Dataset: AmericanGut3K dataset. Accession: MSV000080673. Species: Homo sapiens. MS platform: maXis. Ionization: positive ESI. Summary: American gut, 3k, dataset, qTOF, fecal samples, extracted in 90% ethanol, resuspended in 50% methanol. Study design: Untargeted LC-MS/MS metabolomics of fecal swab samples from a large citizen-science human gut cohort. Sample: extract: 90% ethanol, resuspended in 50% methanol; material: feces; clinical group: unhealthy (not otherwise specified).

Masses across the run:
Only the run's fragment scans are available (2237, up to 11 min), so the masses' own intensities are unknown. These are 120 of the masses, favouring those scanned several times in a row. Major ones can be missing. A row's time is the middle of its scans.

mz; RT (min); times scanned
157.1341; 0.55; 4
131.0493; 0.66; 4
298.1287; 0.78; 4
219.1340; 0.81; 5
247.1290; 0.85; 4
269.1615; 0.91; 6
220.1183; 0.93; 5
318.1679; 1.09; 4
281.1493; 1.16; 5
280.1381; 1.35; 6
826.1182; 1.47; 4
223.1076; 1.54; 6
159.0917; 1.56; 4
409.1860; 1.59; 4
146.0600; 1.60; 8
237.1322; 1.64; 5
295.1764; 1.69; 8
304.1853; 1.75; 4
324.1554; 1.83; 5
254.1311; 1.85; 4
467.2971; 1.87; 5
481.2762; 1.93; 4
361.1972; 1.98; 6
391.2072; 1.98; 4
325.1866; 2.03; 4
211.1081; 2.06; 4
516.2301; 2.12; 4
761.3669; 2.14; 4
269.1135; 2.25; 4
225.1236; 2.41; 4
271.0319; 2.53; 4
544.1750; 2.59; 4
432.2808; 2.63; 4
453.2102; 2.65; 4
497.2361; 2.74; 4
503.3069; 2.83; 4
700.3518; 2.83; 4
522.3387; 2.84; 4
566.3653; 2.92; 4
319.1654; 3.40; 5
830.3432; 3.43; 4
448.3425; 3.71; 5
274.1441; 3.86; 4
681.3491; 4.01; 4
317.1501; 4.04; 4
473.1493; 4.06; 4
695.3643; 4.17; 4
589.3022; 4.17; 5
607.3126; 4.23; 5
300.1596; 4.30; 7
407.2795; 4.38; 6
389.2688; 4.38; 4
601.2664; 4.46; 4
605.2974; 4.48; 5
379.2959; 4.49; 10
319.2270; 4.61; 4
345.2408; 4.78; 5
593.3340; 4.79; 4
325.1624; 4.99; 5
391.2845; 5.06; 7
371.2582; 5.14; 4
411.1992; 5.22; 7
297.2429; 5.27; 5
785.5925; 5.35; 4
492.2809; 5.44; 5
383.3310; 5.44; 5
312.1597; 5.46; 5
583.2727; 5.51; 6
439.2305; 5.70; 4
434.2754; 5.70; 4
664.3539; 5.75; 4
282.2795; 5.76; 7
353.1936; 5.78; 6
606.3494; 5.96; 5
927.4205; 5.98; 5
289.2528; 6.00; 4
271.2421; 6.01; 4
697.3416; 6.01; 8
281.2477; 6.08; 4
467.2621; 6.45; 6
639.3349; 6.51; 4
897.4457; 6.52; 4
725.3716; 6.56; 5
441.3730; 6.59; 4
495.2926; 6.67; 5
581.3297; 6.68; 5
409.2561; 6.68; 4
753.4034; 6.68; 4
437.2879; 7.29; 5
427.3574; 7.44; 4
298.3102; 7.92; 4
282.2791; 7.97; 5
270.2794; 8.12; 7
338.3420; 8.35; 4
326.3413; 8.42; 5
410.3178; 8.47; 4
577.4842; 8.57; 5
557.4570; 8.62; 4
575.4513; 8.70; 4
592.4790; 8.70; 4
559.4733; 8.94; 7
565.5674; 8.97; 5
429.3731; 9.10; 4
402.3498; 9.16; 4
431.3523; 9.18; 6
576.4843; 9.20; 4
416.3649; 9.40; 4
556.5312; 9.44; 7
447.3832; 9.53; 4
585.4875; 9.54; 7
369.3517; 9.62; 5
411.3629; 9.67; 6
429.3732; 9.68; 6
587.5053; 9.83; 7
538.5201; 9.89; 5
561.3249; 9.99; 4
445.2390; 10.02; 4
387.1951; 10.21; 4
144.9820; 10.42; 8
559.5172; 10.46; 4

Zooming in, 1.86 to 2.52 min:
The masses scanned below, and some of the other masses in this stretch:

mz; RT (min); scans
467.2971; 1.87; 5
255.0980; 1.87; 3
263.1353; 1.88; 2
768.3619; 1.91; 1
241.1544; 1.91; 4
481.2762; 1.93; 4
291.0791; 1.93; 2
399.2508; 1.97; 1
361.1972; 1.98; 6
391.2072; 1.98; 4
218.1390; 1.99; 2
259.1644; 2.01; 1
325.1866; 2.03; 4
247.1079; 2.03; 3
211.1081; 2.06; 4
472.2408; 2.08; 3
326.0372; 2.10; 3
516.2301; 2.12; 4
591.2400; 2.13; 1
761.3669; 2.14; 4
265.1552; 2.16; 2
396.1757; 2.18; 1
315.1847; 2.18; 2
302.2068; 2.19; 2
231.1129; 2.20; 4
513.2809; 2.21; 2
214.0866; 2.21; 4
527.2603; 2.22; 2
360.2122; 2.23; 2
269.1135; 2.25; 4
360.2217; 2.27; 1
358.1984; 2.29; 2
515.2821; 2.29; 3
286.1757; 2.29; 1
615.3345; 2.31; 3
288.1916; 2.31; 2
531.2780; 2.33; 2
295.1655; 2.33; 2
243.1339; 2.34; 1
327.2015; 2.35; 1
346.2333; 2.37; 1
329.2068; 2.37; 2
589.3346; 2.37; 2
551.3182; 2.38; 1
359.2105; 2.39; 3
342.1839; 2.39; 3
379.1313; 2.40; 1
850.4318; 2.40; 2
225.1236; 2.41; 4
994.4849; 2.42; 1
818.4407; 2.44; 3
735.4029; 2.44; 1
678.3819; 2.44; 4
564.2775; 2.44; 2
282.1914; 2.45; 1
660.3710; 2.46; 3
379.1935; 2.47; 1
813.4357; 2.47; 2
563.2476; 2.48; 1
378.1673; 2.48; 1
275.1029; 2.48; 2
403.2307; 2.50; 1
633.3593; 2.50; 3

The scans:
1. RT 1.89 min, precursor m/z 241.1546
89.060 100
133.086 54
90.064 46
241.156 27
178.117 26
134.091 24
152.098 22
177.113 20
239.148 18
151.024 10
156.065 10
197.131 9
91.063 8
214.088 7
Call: Fragments with one fitting formula: 133.086 C6H13O3+, 89.060 C4H9O2+.

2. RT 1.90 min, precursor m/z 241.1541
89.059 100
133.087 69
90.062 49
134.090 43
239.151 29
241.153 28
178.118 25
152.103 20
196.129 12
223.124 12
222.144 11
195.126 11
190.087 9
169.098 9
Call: Tentative composition C12H21N2O3+. This scan alone may not settle the call.

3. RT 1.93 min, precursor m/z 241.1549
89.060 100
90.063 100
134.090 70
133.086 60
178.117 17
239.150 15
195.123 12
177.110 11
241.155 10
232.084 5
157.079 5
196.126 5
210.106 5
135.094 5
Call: Fragments with one fitting formula: 133.086 C6H13O3+, 89.060 C4H9O2+.

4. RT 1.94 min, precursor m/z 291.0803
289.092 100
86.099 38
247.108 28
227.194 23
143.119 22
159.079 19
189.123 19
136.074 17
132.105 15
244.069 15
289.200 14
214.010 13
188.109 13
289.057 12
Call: No annotation.

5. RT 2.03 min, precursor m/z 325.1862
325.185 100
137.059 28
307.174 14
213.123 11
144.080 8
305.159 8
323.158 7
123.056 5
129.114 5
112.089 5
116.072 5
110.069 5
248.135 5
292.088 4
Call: Fragments with one fitting formula: 123.056 C6H7N2O+.

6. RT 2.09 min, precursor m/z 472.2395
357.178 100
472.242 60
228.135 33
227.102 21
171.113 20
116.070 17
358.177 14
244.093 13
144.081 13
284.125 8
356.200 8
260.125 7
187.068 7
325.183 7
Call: Fragments with one fitting formula: 171.113 C8H15N2O2+, 144.081 C10H10N+.

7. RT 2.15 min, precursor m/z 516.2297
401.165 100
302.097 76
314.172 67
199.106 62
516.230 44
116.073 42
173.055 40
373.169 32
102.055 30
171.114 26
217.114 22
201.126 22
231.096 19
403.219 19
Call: Fragments with one fitting formula: 102.055 C4H8NO2+.

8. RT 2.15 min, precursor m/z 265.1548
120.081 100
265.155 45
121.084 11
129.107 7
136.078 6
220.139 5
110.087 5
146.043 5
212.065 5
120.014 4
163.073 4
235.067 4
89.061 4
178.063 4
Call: Ion C14H21N2O3+, likely [M+H]+ of C14H20N2O3; structure open. Class: Carboxylic acids and derivatives.
Assigned peaks:
- 265.155 precursor
- 120.081 C8H10N+
Ranked candidates for C14H20N2O3 [M+H]+:
- Phenylalanylvaline, CC(C)C(NC(=O)C(N)Cc1ccccc1)C(=O)O (14%)
- something else (86%)

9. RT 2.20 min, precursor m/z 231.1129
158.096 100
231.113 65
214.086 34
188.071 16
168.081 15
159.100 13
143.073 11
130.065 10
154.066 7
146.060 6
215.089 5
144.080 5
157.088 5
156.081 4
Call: Neutral formula C13H14N2O2 ([M+H]+); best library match Tetrahydroharman-3-carboxylic acid, SMILES CC1NC(C(=O)O)Cc2c1[nH]c1ccccc21.
Assigned peaks:
- 231.113 precursor
- 214.086 C13H12NO2+ (loss of NH3)
- 188.071 C11H10NO2+ (loss of C2H5N)
- 168.081 C12H10N+ (loss of CH5NO2)
- 158.096 C11H12N+ (loss of C2H3NO2)
- 156.081 C11H10N+ (loss of C2H5NO2)
- 154.066 C11H8N+ (loss of C2H7NO2)
- 146.060 C9H8NO+ (loss of C4H7NO)
- 144.080 C10H10N+ (loss of C3H5NO2)
- 143.073 C10H9N+•
- 130.065 C9H8N+ indolylmethyl (quinolinium)

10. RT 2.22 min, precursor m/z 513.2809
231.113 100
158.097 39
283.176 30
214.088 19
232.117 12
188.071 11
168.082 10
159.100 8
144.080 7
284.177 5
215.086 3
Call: Fragments with one fitting formula: 158.097 C11H12N+, 144.080 C10H10N+.

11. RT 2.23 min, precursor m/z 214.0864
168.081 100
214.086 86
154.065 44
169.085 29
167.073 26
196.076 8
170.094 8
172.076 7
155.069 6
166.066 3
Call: Comes out with scan 9, and the two masses fit one molecule, C13H14N2O2, as [M+H]+ there and [M+H-NH3]+ here. So this ion is probably C13H12NO2+.
Assigned peaks:
- 214.086 precursor
- 196.076 C13H10NO+ (loss of H2O)
- 172.076 C11H10NO+ (loss of C2H2O)
- 168.081 C12H10N+ (loss of CH2O2)
- 167.073 C12H9N+•
- 154.065 C11H8N+ (loss of C2H4O2)
Ranked candidates for C13H11NO2 [M+H]+:
- 5-(1H-indol-3-yl)penta-2,4-dienoic acid, O=C(O)C=CC=Cc1c[nH]c2ccccc12 (7%)
- 2-(3H-pyrrolo[1,2-a]indol-3-yl)acetic acid, O=C(O)CC1C=Cn2c1cc1ccccc12 (5%)
- something else (88%)

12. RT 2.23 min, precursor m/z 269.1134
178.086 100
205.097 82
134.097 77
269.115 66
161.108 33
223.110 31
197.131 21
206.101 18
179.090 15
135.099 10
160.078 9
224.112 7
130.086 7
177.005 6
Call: Ion C12H17N2O5+, likely [M+H]+ of C12H16N2O5; structure open.
Assigned peaks:
- 269.115 precursor
- 205.097 C11H13N2O2+ (loss of CH2O2 + H2O)
- 178.086 C10H12NO2+ (loss of C2H5NO3)
- 161.108 C10H13N2+
- 134.097 C9H12N+
- 130.086 C6H12NO2+
Ranked candidates for C12H16N2O5 [M+H]+:
- NC(CCCCn1c(C=O)ccc1C(=O)O)C(=O)O (in silico) (18%)
- something else (82%)

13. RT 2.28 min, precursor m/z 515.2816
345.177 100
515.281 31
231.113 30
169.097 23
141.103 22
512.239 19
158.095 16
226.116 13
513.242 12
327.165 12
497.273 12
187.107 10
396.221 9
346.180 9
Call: Fragments with one fitting formula: 169.097 C8H13N2O2+, 141.103 C7H13N2O+.

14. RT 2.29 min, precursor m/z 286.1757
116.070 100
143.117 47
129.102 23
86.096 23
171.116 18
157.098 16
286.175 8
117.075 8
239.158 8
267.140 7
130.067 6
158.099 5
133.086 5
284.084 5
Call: Ion C13H24N3O4+, likely [M+H]+ of C13H23N3O4; structure open.
Assigned peaks:
- 286.175 precursor
- 157.098 C7H13N2O2+
- 143.117 C7H15N2O+
- 133.086 C6H13O3+
- 129.102 C6H13N2O+
- 116.070 C5H10NO2+
- 86.096 C5H12N+
Ranked candidates for C13H23N3O4 [M+H]+:
- Gly-Ile-Pro, CCC(C)C(NC(=O)CN)C(=O)N1CCCC1C(=O)O (50%)
- Gly-Leu-Pro, CC(C)CC(NC(=O)CN)C(=O)N1CCCC1C(=O)O (7%)
- something else (43%)

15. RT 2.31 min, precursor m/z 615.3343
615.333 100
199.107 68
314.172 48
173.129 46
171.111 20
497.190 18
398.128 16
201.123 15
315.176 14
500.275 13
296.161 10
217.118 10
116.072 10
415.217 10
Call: Fragments with one fitting formula: 173.129 C8H17N2O2+.

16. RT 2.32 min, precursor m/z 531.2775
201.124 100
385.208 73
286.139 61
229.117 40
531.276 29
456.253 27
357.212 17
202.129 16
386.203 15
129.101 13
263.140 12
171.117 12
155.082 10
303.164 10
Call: Fragments with one fitting formula: 171.117 C13H15+, 155.082 C7H11N2O2+.

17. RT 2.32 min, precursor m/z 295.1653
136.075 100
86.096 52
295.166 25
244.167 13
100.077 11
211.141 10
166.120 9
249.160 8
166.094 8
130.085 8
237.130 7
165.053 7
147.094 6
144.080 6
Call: Ion C15H23N2O4+, likely [M+H]+ of C15H22N2O4; structure open.
Assigned peaks:
- 295.166 precursor
- 249.160 C14H21N2O2+ (loss of CH2O2)
- 144.080 C10H10N+
- 136.075 C8H10NO+
- 100.077 C5H10NO+
- 86.096 C5H12N+
Ranked candidates for C15H22N2O4 [M+H]+:
- H-Tyr-Ile-OH, CCC(C)C(NC(=O)C(N)Cc1ccc(O)cc1)C(=O)O (14%)
- H-Tyr-Leu-OH, CC(C)CC(NC(=O)C(N)Cc1ccc(O)cc1)C(=O)O (8%)
- H-Leu-Tyr-OH, CC(C)CC(N)C(=O)NC(Cc1ccc(O)cc1)C(=O)O (7%)
- something else (71%)

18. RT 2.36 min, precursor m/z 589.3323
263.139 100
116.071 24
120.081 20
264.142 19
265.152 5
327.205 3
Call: Fragments with one fitting formula: 120.081 C8H10N+, 116.071 C5H10NO2+.

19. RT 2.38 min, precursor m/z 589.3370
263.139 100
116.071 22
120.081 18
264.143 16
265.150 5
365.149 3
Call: Fragments with one fitting formula: 120.081 C8H10N+, 116.071 C5H10NO2+.

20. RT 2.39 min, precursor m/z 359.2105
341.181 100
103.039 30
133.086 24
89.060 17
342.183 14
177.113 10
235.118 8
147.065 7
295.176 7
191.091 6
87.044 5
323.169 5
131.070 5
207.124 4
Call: Probably not a sample metabolite as such: magnesium adduct ion, MgC17H35O4S+.

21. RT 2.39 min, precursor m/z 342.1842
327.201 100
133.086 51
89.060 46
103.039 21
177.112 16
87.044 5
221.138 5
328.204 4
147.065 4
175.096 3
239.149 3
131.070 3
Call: Probably not a sample metabolite as such: magnesium adduct ion, MgC18H28N3S+.

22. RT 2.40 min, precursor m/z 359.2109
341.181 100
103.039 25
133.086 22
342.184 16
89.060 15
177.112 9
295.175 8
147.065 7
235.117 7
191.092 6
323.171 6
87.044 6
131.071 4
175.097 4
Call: Probably not a sample metabolite as such: magnesium adduct ion, MgC17H35O4S+.

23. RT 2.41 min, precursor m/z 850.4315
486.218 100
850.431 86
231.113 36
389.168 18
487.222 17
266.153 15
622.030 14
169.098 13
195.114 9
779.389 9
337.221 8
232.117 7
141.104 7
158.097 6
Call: Fragments with one fitting formula: 169.098 C8H13N2O2+, 158.097 C11H12N+.

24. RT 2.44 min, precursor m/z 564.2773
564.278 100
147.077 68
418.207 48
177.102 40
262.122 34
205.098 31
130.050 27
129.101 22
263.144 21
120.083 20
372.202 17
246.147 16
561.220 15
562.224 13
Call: Tentative composition C25H38N7O8+.
Assigned peaks:
- 564.278 precursor
- 263.144 C19H19O+
- 262.122 C18H16NO+
- 246.147 C11H16N7+
- 205.098 C11H13N2O2+
- 177.102 C10H13N2O+
- 147.077 C5H11N2O3+
- 130.050 C5H8NO3+

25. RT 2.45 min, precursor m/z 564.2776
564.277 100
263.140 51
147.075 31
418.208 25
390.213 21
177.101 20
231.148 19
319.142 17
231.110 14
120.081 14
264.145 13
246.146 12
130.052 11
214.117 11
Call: Tentative composition C25H38N7O8+.
Assigned peaks:
- 564.277 precursor
- 418.208 C20H28N5O5+
- 319.142 C17H21NO5+•
- 263.140 C14H19N2O3+
- 214.117 C7H14N6O2+•
- 177.101 C10H13N2O+
- 130.052 C8H6N2+•
- 120.081 C8H10N+
Ranked candidates for C25H37N7O8 [M+H]+:
- CC(C)C(NC(=O)C(CC(N)=O)NC(=O)C(Cc1ccccc1)NC(=O)CN)C(=O)NC(CCC(N)=O)C(=O)O (in silico) (11%)
- something else (89%)

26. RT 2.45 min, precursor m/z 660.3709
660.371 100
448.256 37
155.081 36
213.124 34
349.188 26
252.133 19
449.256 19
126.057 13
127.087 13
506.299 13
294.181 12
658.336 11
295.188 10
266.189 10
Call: Ion C32H50N7O8+, likely [M+H]+ of C32H49N7O8; structure open. Class: Polypeptides. This scan alone may not settle the call.
Assigned peaks:
- 660.371 precursor
- 449.256 C26H33N4O3+
- 448.256 C22H34N5O5+
- 349.188 C17H25N4O4+
- 295.188 C13H23N6O2+
- 294.181 C15H24N3O3+
- 266.189 C16H26O3+•
- 252.133 C12H18N3O3+
- 213.124 C10H17N2O3+
- 127.087 C6H11N2O+
Ranked candidates for C32H49N7O8 [M+H]+:
- CC(C)C(NC(=O)C1CCCN1C(=O)C1CCCN1C(=O)C1CCCN1C(=O)CN)C(=O)N1CCCC1C(=O)N1CCCC1C(=O)O (in silico) (12%)
- something else (88%)

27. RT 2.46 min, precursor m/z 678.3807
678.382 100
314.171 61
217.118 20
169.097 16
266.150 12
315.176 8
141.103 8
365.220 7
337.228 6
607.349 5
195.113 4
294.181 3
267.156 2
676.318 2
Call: Ion C32H52N7O9+, likely [M+H]+ of C32H51N7O9; structure open. Class: Polypeptides.
Assigned peaks:
- 678.382 precursor
- 365.220 C18H29N4O4+
- 337.228 C22H29N2O+
- 314.171 C14H24N3O5+
- 294.181 C15H24N3O3+
- 266.150 C13H20N3O3+
- 217.118 C9H17N2O4+
- 195.113 C10H15N2O2+
- 169.097 C8H13N2O2+
- 141.103 C7H13N2O+
Ranked candidates for C32H51N7O9 [M+H]+:
- CC(N)C(=O)N1CCCC1C(=O)N1CCCC1C(=O)NC(C(=O)N1CCCC1C(=O)N1CCCC1C(=O)NC(C(=O)O)C(C)O)C(C)C (in silico) (20%)
- something else (80%)

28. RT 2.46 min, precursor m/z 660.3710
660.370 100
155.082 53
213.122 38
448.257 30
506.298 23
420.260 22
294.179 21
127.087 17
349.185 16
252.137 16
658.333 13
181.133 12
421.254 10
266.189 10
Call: Ion C32H50N7O8+, likely [M+H]+ of C32H49N7O8; structure open. Class: Polypeptides.
Assigned peaks:
- 660.370 precursor
- 506.298 C25H40N5O6+
- 349.185 C16H29O8+
- 252.137 C17H18NO+
- 213.122 C8H15N5O2+•
- 181.133 C10H17N2O+
- 155.082 C7H11N2O2+
- 127.087 C6H11N2O+
Ranked candidates for C32H49N7O8 [M+H]+:
- CC(C)C(NC(=O)C1CCCN1C(=O)C1CCCN1C(=O)C1CCCN1C(=O)CN)C(=O)N1CCCC1C(=O)N1CCCC1C(=O)O (in silico) (15%)
- something else (85%)

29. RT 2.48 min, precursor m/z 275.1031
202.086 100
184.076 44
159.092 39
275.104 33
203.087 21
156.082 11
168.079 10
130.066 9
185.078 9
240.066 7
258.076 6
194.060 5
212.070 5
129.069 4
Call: Ranked ion formulas (unconfirmed): C14H15N2O4+, score 0.91. The first would be C14H14N2O4 as [M+H]+. If C14H15N2O4+: assigned product ions: 258.076 C14H12NO4+, 240.066 C14H10NO3+, 212.070 C13H10NO2+, 202.086 C12H12NO2+, 194.060 C13H8NO+, 184.076 C12H10NO+, 159.092 C10H11N2+, 130.066 C9H8N+, 129.069 C10H9+.

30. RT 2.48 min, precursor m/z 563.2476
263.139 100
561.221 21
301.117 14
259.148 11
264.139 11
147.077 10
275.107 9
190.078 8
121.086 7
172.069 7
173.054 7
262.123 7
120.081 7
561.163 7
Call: Fragments with one fitting formula: 147.077 C5H11N2O3+, 121.086 C5H13O3+, 120.081 C8H10N+.

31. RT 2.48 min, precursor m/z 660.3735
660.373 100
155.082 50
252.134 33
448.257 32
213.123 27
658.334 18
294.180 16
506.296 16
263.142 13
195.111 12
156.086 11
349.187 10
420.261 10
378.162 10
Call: Ion C32H50N7O8+, likely [M+H]+ of C32H49N7O8; structure open. This scan alone may not settle the call.
Assigned peaks:
- 660.373 precursor
- 506.296 C25H40N5O6+
- 420.261 C21H34N5O4+
- 378.162 C13H24N5O8+
- 263.142 C19H19O+
- 252.134 C12H18N3O3+
- 213.123 C10H17N2O3+
- 195.111 C8H13N5O+•
- 155.082 C7H11N2O2+
Ranked candidates for C32H49N7O8 [M+H]+:
- CC(C)C(NC(=O)C1CCCN1C(=O)C1CCCN1C(=O)C1CCCN1C(=O)CN)C(=O)N1CCCC1C(=O)N1CCCC1C(=O)O (in silico) (12%)
- something else (88%)

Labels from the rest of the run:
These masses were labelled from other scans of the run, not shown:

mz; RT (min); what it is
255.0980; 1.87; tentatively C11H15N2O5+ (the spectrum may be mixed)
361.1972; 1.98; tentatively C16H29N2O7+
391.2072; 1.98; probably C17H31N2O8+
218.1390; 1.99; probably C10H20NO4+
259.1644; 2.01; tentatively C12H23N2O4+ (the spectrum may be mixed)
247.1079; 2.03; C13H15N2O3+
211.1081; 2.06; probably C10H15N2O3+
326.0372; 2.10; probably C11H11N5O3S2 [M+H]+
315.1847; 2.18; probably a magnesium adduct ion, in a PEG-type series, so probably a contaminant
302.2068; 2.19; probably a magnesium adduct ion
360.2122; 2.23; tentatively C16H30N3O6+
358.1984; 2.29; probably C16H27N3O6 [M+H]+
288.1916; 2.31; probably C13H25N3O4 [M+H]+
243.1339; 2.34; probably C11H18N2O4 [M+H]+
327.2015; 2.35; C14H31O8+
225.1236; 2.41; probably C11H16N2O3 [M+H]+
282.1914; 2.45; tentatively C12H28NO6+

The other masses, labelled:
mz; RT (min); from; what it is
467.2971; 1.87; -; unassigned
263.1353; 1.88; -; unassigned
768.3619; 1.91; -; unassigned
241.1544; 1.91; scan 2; tentatively C12H21N2O3+
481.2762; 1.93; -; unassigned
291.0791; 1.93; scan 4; unassigned
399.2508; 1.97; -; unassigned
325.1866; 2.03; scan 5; unassigned
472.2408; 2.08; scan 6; unassigned
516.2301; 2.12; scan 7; unassigned
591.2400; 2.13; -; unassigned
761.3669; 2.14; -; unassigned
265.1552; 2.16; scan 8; probably C14H20N2O3 [M+H]+
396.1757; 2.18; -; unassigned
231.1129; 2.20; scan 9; putatively Tetrahydroharman-3-carboxylic acid, C13H14N2O2 [M+H]+
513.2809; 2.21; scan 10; unassigned
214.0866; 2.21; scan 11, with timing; probably [M+H-NH3]+ of the molecule that gives 231.1129 (putatively Tetrahydroharman-3-carboxylic acid)
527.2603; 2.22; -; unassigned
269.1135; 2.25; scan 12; probably C12H16N2O5 [M+H]+
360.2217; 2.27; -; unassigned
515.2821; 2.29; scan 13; unassigned
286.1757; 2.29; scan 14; probably C13H23N3O4 [M+H]+
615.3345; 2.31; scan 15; unassigned
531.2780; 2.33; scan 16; unassigned
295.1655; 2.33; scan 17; probably C15H22N2O4 [M+H]+
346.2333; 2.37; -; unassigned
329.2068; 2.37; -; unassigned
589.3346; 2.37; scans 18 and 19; unassigned
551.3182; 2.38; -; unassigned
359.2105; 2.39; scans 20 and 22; probably a magnesium adduct ion, in a PEG-type series, so probably a contaminant
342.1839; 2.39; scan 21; probably a magnesium adduct ion, in a PEG-type series, so probably a contaminant
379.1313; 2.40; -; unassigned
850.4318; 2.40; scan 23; unassigned
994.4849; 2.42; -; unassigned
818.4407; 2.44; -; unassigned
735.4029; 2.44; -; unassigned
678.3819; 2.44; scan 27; probably C32H51N7O9 [M+H]+
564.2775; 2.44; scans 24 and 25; tentatively C25H38N7O8+
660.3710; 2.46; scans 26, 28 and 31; probably C32H49N7O8 [M+H]+
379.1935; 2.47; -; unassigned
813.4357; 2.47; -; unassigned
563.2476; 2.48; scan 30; unassigned
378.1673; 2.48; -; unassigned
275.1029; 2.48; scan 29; unassigned
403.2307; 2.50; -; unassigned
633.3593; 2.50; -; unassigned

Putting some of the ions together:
- At 2.20 min, 2 masses probably come from one molecule, putatively Tetrahydroharman-3-carboxylic acid (C13H14N2O2): 231.1129 [M+H]+ and 214.0866 [M+H-NH3]+.